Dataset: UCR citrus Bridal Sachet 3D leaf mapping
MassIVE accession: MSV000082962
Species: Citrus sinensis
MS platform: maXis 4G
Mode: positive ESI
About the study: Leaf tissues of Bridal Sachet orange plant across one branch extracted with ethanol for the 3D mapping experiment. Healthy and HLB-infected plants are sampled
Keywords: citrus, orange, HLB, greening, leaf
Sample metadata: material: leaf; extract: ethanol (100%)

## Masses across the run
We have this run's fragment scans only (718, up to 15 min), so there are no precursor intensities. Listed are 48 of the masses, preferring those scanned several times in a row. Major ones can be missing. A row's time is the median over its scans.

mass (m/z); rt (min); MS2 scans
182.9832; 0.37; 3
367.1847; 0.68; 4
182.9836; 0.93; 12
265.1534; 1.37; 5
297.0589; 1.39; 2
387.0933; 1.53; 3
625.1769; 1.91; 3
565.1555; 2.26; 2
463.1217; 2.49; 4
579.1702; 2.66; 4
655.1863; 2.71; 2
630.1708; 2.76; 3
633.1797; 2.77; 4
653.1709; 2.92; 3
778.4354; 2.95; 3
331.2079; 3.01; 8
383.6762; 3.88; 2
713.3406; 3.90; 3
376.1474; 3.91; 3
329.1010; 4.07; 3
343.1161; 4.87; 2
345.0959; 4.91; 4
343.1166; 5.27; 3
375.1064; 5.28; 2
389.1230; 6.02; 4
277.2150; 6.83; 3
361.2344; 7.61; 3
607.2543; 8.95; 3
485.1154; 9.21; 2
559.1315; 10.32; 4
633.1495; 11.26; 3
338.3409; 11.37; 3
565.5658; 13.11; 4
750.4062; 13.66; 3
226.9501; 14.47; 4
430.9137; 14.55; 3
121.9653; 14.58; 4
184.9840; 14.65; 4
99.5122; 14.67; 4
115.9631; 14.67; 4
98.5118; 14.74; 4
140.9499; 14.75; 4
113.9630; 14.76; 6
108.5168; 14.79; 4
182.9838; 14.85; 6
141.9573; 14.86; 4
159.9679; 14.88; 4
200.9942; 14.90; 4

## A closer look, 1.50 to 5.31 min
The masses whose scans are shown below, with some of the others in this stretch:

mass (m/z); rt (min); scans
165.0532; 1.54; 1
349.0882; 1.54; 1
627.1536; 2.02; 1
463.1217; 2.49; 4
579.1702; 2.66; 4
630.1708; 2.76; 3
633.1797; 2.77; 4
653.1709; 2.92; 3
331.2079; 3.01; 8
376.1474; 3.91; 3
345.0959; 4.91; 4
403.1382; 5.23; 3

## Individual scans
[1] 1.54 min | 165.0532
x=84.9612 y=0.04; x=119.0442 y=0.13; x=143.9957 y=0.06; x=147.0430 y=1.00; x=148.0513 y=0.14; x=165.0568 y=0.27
The ion is C9H9O3+.
Annotated peaks: m/z 147.0430 C9H7O2+ loss of H2O

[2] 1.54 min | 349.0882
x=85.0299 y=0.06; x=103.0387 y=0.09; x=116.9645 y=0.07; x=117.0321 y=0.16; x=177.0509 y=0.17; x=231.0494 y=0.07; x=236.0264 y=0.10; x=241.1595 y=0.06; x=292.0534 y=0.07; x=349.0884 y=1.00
The ion is C15H18NaO8+. Another ion of the same compound would help confirm this.
Annotated peaks: m/z 349.0884 C15H18NaO8+ (precursor) | m/z 231.0494 C9H11O7+ | m/z 177.0509 C8H10NaO3+ | m/z 103.0387 C4H7O3+

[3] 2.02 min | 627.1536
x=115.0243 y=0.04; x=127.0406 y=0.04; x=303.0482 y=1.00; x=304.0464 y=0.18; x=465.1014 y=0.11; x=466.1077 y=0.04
Likely formula C27H30O17 ([M+H]+, ion C27H31O17+).
Ranked candidates for C27H30O17 [M+H]+: q-Gal-glu, O=c1c(OC2OC(CO)C(O)C(O)C2O)c(-c2ccc(O)c(O)c2)oc2cc(OC3OC(CO)C(O)C(O)C3O)cc(O)c12 (41%) | Quercetin-3,4'-O-di-beta-glucoside, O=c1c(OC2OC(CO)C(O)C(O)C2O)c(-c2ccc(OC3OC(CO)C(O)C(O)C3O)c(O)c2)oc2cc(O)cc(O)c12 (8%) | Linocinamarin, O=c1c(OC2OC(CO)C(O)C(O)C2O)c(-c2ccc(O)cc2)oc2c(OC3OC(CO)C(O)C(O)C3O)c(O)cc(O)c12 (7%) | Quercetin 3-gentiobioside, O=c1c(OC2OC(COC3OC(CO)C(O)C(O)C3O)C(O)C(O)C2O)c(-c2ccc(O)c(O)c2)oc2cc(O)cc(O)c12 (4%) | other (40%)
Annotated peaks: m/z 465.1014 C21H21O12+ | m/z 303.0482 C15H11O7+

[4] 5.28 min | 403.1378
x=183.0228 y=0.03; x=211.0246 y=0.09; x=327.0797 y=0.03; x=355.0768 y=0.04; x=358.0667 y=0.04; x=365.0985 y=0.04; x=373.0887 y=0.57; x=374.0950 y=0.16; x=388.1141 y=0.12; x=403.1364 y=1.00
Formula C21H22O8, ion [M+H]+. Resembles Nobiletin (COc1ccc(-c2cc(=O)c3c(OC)c(OC)c(OC)c(OC)c3o2)cc1OC) but not peak for peak; possibly an isomer.
Annotated peaks: m/z 403.1364 C21H23O8+ (precursor) | m/z 373.0887 C19H17O8+ loss of C2H6 | m/z 355.0768 C19H15O7+ | m/z 211.0246 C9H7O6+

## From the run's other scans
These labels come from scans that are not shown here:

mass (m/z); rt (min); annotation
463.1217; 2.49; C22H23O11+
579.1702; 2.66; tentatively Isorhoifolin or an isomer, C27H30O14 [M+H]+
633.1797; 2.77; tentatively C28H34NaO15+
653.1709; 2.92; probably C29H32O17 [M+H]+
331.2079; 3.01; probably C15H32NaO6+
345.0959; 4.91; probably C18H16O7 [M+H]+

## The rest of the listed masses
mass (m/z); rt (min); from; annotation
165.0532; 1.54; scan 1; C9H9O3+
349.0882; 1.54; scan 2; probably C15H18NaO8+
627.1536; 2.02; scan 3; probably C27H30O17 [M+H]+
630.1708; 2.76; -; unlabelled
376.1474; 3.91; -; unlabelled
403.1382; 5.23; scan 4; tentatively Nobiletin or an isomer, C21H22O8 [M+H]+